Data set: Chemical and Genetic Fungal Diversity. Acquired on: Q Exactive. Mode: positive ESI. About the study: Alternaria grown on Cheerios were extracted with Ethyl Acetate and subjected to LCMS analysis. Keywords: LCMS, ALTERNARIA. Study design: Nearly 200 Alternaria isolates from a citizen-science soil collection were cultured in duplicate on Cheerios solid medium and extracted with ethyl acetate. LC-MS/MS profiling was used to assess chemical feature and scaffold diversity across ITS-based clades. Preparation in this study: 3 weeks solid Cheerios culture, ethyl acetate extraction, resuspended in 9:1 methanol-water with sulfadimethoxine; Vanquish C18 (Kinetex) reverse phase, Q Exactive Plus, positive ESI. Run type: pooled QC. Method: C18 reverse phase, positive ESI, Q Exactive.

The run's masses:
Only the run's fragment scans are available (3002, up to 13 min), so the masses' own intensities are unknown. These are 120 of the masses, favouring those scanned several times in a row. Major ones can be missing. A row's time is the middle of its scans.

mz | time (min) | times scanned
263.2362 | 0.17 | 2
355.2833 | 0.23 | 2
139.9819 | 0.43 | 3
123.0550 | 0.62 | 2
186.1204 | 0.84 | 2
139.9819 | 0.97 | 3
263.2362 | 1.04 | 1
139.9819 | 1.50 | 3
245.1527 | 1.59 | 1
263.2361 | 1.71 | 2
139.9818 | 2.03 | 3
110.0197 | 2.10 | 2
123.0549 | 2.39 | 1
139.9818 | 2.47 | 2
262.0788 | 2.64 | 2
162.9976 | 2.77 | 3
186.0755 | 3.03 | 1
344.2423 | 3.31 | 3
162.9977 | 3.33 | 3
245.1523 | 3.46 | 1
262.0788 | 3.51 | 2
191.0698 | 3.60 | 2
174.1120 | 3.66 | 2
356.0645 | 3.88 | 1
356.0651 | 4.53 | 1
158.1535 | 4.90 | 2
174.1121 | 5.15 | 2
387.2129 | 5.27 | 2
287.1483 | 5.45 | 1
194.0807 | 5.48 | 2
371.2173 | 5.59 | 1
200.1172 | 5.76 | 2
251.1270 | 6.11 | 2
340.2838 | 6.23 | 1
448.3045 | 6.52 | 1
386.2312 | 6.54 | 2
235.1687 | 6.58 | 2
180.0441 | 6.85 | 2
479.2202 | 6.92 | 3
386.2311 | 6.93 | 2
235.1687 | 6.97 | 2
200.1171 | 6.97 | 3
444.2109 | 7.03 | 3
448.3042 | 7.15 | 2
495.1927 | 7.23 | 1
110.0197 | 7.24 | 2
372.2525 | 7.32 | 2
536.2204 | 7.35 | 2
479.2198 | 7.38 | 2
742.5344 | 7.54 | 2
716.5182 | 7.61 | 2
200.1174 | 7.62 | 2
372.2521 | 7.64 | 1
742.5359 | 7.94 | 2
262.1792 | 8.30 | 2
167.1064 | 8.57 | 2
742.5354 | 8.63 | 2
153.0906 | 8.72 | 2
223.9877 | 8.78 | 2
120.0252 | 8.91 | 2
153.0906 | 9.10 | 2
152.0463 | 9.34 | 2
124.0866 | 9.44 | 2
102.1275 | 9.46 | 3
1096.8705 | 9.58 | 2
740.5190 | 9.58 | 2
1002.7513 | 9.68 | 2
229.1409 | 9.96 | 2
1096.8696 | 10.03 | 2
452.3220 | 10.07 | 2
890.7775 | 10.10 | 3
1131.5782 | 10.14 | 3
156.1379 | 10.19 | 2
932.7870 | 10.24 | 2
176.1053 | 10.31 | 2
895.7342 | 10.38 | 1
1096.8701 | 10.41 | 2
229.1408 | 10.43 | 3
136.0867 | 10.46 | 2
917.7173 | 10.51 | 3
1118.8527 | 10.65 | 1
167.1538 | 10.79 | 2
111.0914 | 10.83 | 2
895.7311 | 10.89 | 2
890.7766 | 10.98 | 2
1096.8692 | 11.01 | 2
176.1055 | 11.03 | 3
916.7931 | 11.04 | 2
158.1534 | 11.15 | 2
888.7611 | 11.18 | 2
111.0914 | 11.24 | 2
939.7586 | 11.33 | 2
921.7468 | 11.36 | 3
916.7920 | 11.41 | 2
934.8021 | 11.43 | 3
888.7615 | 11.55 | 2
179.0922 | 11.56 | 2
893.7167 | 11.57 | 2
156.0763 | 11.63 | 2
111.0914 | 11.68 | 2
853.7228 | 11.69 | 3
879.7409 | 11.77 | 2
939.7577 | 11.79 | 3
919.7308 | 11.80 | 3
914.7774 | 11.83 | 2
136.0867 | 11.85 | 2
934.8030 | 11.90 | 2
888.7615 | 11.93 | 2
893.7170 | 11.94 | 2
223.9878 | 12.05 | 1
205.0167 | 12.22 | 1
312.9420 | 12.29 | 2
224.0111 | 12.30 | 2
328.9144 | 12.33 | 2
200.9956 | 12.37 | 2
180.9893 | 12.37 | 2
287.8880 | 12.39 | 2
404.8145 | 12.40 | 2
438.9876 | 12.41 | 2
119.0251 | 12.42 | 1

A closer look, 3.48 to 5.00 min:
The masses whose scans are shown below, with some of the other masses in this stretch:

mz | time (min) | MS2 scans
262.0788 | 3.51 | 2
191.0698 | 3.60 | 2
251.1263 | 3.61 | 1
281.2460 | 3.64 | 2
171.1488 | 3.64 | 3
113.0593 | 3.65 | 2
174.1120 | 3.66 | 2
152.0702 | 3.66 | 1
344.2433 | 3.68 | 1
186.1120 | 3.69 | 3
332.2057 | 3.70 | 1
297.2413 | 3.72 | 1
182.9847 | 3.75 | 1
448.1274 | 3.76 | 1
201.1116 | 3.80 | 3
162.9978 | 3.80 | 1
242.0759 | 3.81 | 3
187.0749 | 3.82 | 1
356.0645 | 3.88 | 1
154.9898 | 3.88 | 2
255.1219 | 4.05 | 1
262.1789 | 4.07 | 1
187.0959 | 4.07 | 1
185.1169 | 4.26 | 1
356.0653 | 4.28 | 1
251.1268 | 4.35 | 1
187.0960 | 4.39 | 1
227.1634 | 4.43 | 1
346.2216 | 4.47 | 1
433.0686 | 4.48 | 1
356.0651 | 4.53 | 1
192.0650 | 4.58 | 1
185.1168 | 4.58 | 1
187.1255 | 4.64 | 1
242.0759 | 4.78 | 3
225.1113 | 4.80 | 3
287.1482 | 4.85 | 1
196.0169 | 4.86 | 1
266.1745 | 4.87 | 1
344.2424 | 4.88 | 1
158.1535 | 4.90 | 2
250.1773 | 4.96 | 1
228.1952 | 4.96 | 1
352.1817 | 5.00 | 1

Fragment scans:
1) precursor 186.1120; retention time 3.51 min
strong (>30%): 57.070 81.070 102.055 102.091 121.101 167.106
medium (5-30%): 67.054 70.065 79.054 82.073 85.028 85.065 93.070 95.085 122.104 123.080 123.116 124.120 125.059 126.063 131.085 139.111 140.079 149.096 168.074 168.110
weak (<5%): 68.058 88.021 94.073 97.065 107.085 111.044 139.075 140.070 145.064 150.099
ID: Likely formula C9H15NO3 ([M+H]+, ion C9H16NO3+).
Fragment ions: m/z 57.070 C4H9+; m/z 67.054 C5H7+; m/z 70.065 C4H8N+; m/z 79.054 C6H7+; m/z 81.070 C6H9+; m/z 85.028 C4H5O2+; m/z 85.065 C5H9O+; m/z 93.070 C7H9+ (loss of C2H7NO3); m/z 95.085 C7H11+ (loss of C2H5NO3); m/z 97.065 C6H9O+ (loss of C3H7NO2); m/z 102.055 C4H8NO2+ (loss of C5H8O); m/z 102.091 C5H12NO+ (loss of C4H4O2); m/z 107.085 C8H11+ (loss of CH5NO3); m/z 111.044 C6H7O2+ (loss of C3H9NO); m/z 123.080 C8H11O+ (loss of CH5NO2); m/z 125.059 C7H9O2+ (loss of C2H7NO)
Chance of each structure for C9H15NO3 [M+H]+: CC(=O)CC(=O)NC(=O)CC(C)C (in silico), p=7%; 2-methyl-N-(3-oxobutanoyl)butanamide, CCC(C)C(=O)NC(=O)CC(C)=O, p=6%; N-(3-oxobutanoyl)pentanamide, CCCCC(=O)NC(=O)CC(C)=O, p=4%; something else, p=83%

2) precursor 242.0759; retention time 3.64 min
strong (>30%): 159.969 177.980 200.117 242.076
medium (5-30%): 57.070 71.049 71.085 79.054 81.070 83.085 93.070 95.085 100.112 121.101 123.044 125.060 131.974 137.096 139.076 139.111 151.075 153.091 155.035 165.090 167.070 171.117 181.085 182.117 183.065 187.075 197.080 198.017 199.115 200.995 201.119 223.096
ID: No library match. No confident formula. Fragments with one fitting formula: 71.049 C4H7O+, 57.070 C4H9+.

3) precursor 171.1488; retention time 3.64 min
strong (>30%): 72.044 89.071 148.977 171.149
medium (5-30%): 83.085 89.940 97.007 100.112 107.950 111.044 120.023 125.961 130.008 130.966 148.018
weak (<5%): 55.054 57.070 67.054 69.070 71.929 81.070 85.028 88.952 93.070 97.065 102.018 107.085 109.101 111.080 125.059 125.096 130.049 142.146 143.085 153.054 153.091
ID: Tentatively 3-Cyclohexyl-1,1-dimethylurea, CN(C)C(=O)NC1CCCCC1 (C9H18N2O, [M+H]+).

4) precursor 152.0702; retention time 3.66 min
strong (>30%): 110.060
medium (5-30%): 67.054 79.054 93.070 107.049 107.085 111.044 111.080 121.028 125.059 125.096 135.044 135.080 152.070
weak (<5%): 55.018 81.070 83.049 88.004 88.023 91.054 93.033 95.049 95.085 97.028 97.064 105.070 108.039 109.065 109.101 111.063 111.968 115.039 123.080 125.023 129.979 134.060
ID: Tentatively Acetaminophen, CC(=O)Nc1ccc(O)cc1 (C8H9NO2, [M+H]+).
Fragment ions: m/z 67.054 C5H7+ (loss of C3H3NO2); m/z 79.054 C6H7+ (loss of C2H3NO2); m/z 81.070 C6H9+ (loss of C2HNO2); m/z 83.049 C5H7O+ (loss of C3H3NO); m/z 93.070 C7H9+ (loss of CHNO2); m/z 97.028 C5H5O2+ (loss of C3H5N); m/z 107.049 C7H7O+ (loss of CH3NO); m/z 110.060 C6H8NO+ (loss of C2H2O); m/z 111.044 C6H7O2+ (loss of C2H3N); m/z 121.028 C7H5O2+ (loss of CH5N); m/z 125.059 C7H9O2+ (loss of HCN); m/z 135.044 C8H7O2+ (loss of NH3); m/z 152.070 precursor
Chance of each structure for C8H9NO2 [M+H]+: Acetaminophen, CC(=O)Nc1ccc(O)cc1, p=50%; 3-Acetamidophenol, CC(=O)Nc1cccc(O)c1, p=13%; N-(6-oxocyclohexa-1,4-dien-1-yl)acetamide, CC(=O)NC1=CCC=CC1=O, p=3%; something else, p=34%

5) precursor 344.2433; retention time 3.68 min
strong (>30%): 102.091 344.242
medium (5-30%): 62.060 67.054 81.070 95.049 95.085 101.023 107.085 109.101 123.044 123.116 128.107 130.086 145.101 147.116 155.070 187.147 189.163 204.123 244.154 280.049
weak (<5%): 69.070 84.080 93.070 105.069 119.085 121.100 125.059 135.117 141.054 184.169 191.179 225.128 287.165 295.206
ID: Likely formula C18H33NO5 ([M+H]+, ion C18H34NO5+). Class: Fatty Acyls.
Fragment ions: m/z 62.060 C2H8NO+; m/z 67.054 C5H7+; m/z 69.070 C5H9+; m/z 81.070 C6H9+; m/z 95.049 C6H7O+; m/z 95.085 C7H11+; m/z 101.023 C4H5O3+; m/z 102.091 C5H12NO+; m/z 107.085 C8H11+; m/z 109.101 C8H13+; m/z 119.085 C9H11+; m/z 121.100 C9H13+; m/z 123.044 C7H7O2+; m/z 123.116 C9H15+; m/z 128.107 C7H14NO+; m/z 130.086 C6H12NO2+; m/z 135.117 C10H15+; m/z 145.101 C11H13+; m/z 147.116 C11H15+; m/z 155.070 C8H11O3+; m/z 187.147 C14H19+; m/z 189.163 C14H21+; m/z 204.123 C9H18NO4+; m/z 244.154 C12H22NO4+; m/z 344.242 precursor
Chance of each structure for C18H33NO5 [M+H]+: CCCOC(=O)CCC(=O)OC1CC(C)(C)N(CCO)C(C)(C)C1 (in silico), p=7%; CC(C)OC(=O)CCC(=O)OC1CC(C)(C)N(CCO)C(C)(C)C1 (in silico), p=4%; something else, p=89%

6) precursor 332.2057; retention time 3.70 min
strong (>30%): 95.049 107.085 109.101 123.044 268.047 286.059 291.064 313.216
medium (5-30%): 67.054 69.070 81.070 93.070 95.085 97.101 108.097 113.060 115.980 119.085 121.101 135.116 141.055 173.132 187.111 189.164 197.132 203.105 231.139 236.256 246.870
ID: Likely formula C16H26O6 ([M+NH4]+, ion C16H30NO6+). This scan alone may not settle the call.
Fragment ions: m/z 67.054 C5H7+; m/z 69.070 C5H9+; m/z 81.070 C6H9+; m/z 93.070 C7H9+; m/z 95.049 C6H7O+; m/z 95.085 C7H11+; m/z 97.101 C7H13+; m/z 107.085 C8H11+; m/z 109.101 C8H13+; m/z 113.060 C6H9O2+; m/z 119.085 C9H11+; m/z 121.101 C9H13+; m/z 123.044 C7H7O2+; m/z 135.116 C10H15+; m/z 141.055 C7H9O3+; m/z 173.132 C13H17+; m/z 187.111 C13H15O+; m/z 189.164 C14H21+; m/z 197.132 C15H17+

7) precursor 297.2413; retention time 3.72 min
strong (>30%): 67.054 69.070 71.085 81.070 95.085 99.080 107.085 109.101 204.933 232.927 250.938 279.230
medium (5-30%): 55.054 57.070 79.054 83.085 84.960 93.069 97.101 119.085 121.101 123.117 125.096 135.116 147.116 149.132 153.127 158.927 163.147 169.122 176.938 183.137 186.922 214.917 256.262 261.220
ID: The ion is C18H33O3+.
Fragment ions: m/z 55.054 C4H7+; m/z 57.070 C4H9+; m/z 67.054 C5H7+; m/z 69.070 C5H9+; m/z 71.085 C5H11+; m/z 79.054 C6H7+; m/z 81.070 C6H9+; m/z 83.085 C6H11+; m/z 93.069 C7H9+; m/z 95.085 C7H11+; m/z 97.101 C7H13+; m/z 99.080 C6H11O+; m/z 107.085 C8H11+; m/z 109.101 C8H13+; m/z 119.085 C9H11+; m/z 121.101 C9H13+; m/z 123.117 C9H15+; m/z 125.096 C8H13O+; m/z 135.116 C10H15+; m/z 147.116 C11H15+; m/z 149.132 C11H17+; m/z 153.127 C10H17O+; m/z 163.147 C12H19+; m/z 169.122 C10H17O2+; m/z 183.137 C11H19O2+; m/z 261.220 C18H29O+ (loss of 2 H2O); m/z 279.230 C18H31O2+ (loss of H2O)

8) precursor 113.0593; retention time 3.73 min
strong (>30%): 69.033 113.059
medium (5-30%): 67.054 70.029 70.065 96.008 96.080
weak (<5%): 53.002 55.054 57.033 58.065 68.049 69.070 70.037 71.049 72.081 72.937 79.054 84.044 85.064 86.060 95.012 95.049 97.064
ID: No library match. No confident formula. Fragments with one fitting formula: 95.049 C6H7O+, 79.054 C6H7+, 70.029 C3H4NO+, 69.070 C5H9+, 69.033 C4H5O+, 68.049 C4H6N+, 67.054 C5H7+.

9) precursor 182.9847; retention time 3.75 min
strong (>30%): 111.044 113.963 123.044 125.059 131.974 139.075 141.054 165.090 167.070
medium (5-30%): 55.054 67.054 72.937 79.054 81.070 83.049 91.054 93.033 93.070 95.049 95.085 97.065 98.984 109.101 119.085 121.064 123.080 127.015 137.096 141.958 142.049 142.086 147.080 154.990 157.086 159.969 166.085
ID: Likely iron adduct ion: FeC5H7N2O2+. This scan alone may not settle the call.

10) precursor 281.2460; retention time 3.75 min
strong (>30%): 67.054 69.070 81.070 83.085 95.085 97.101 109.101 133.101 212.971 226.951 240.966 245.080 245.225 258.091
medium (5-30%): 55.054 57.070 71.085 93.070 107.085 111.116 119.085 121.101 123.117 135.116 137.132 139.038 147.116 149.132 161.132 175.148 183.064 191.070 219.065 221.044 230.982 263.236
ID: The ion is C18H33O2+.
Fragment ions: m/z 55.054 C4H7+; m/z 57.070 C4H9+; m/z 67.054 C5H7+; m/z 69.070 C5H9+; m/z 71.085 C5H11+; m/z 81.070 C6H9+; m/z 83.085 C6H11+; m/z 93.070 C7H9+; m/z 95.085 C7H11+; m/z 97.101 C7H13+; m/z 107.085 C8H11+; m/z 109.101 C8H13+; m/z 111.116 C8H15+; m/z 119.085 C9H11+; m/z 121.101 C9H13+; m/z 123.117 C9H15+; m/z 133.101 C10H13+; m/z 135.116 C10H15+; m/z 137.132 C10H17+; m/z 147.116 C11H15+; m/z 149.132 C11H17+; m/z 245.225 C18H29+ (loss of 2 H2O); m/z 263.236 C18H31O+ (loss of H2O)

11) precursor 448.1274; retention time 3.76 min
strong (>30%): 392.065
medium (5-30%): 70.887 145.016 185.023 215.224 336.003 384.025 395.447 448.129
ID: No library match. Tentative formulas, best first: C18H28NO8P2+, score 0.36. Mass differences fit C4H8 to 392.065.

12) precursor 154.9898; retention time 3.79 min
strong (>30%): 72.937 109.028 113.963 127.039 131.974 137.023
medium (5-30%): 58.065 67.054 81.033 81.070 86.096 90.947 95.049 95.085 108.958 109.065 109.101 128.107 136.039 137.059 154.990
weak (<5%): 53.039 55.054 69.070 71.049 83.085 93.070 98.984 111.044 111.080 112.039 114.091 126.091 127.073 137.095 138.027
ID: Likely iron adduct ion: FeC4H7N2O+.

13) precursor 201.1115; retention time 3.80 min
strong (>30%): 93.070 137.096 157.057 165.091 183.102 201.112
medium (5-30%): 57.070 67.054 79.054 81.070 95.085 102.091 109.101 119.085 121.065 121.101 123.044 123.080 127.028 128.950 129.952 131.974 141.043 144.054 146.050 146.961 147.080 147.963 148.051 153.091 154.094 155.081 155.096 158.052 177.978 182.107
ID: Likely formula C10H16O4 ([M+H]+, ion C10H17O4+).
Fragment ions: m/z 57.070 C4H9+; m/z 67.054 C5H7+; m/z 79.054 C6H7+; m/z 81.070 C6H9+; m/z 93.070 C7H9+; m/z 95.085 C7H11+; m/z 109.101 C8H13+ (loss of C2H4O4); m/z 119.085 C9H11+; m/z 121.065 C8H9O+; m/z 121.101 C9H13+ (loss of CH4O4); m/z 123.044 C7H7O2+; m/z 123.080 C8H11O+ (loss of C2H6O3); m/z 137.096 C9H13O+ (loss of CH2O2 + H2O); m/z 147.080 C10H11O+ (loss of 3 H2O); m/z 153.091 C9H13O2+ (loss of CH4O2); m/z 165.091 C10H13O2+ (loss of 2 H2O); m/z 201.112 precursor

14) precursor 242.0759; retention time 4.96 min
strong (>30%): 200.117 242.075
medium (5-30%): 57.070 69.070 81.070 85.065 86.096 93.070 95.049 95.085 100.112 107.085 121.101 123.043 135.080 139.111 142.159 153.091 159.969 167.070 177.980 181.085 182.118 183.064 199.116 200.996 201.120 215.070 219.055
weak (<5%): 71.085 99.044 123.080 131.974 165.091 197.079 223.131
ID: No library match. No confident formula. Fragments with one fitting formula: 85.065 C5H9O+, 57.070 C4H9+.

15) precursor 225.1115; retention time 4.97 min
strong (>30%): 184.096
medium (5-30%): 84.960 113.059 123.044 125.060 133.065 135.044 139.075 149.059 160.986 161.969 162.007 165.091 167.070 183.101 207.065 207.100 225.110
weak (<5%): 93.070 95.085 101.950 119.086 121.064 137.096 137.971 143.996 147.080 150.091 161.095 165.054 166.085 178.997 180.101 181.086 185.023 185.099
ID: Likely formula C12H16O4 ([M+H]+, ion C12H17O4+). Some main peaks are unassigned, so the spectrum may be mixed.

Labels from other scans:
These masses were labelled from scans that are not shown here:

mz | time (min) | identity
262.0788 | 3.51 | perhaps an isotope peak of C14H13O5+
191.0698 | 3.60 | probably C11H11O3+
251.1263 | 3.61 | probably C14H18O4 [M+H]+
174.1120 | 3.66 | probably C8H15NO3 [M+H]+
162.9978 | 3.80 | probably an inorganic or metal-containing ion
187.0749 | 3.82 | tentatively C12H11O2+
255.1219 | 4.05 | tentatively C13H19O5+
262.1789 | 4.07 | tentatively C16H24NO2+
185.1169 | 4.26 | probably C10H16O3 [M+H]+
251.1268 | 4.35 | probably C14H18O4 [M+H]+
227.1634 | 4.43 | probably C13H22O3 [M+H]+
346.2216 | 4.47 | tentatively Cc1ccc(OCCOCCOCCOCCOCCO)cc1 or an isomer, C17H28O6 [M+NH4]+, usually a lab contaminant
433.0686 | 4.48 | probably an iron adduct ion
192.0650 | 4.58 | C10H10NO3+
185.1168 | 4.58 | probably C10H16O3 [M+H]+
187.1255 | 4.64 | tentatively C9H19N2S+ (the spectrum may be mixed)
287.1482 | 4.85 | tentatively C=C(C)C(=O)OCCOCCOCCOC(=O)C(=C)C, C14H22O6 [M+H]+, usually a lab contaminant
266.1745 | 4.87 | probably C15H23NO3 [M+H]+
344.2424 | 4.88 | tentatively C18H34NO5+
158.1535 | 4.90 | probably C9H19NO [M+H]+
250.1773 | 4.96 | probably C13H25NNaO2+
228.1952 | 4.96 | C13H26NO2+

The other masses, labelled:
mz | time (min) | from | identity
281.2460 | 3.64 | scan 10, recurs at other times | C18H33O2+ (perhaps background, or a peak's tail)
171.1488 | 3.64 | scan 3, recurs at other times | tentatively 3-Cyclohexyl-1,1-dimethylurea, C9H18N2O [M+H]+ (perhaps background, or a peak's tail)
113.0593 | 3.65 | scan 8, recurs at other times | no label (perhaps background, or a peak's tail)
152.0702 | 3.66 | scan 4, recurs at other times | tentatively Acetaminophen, C8H9NO2 [M+H]+ (perhaps background, or a peak's tail)
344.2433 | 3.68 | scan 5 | probably C18H33NO5 [M+H]+
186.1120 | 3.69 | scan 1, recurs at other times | probably C9H15NO3 [M+H]+ (perhaps background, or a peak's tail)
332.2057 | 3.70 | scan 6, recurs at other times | probably C16H26O6 [M+NH4]+ (perhaps background, or a peak's tail)
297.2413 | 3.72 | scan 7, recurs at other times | C18H33O3+ (perhaps background, or a peak's tail)
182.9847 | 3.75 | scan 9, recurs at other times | probably an iron adduct ion (perhaps background, or a peak's tail)
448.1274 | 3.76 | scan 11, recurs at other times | no label (perhaps background, or a peak's tail)
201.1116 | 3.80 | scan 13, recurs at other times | probably C10H16O4 [M+H]+ (perhaps background, or a peak's tail)
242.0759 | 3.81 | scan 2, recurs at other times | no label (perhaps background, or a peak's tail)
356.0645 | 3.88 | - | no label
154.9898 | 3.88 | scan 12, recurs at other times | probably an iron adduct ion (perhaps background, or a peak's tail)
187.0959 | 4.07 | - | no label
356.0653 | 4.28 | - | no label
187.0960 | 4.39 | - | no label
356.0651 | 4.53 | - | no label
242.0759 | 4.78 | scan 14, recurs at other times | no label (perhaps background, or a peak's tail)
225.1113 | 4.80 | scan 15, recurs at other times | probably C12H16O4 [M+H]+ (the spectrum may be mixed) (perhaps background, or a peak's tail)
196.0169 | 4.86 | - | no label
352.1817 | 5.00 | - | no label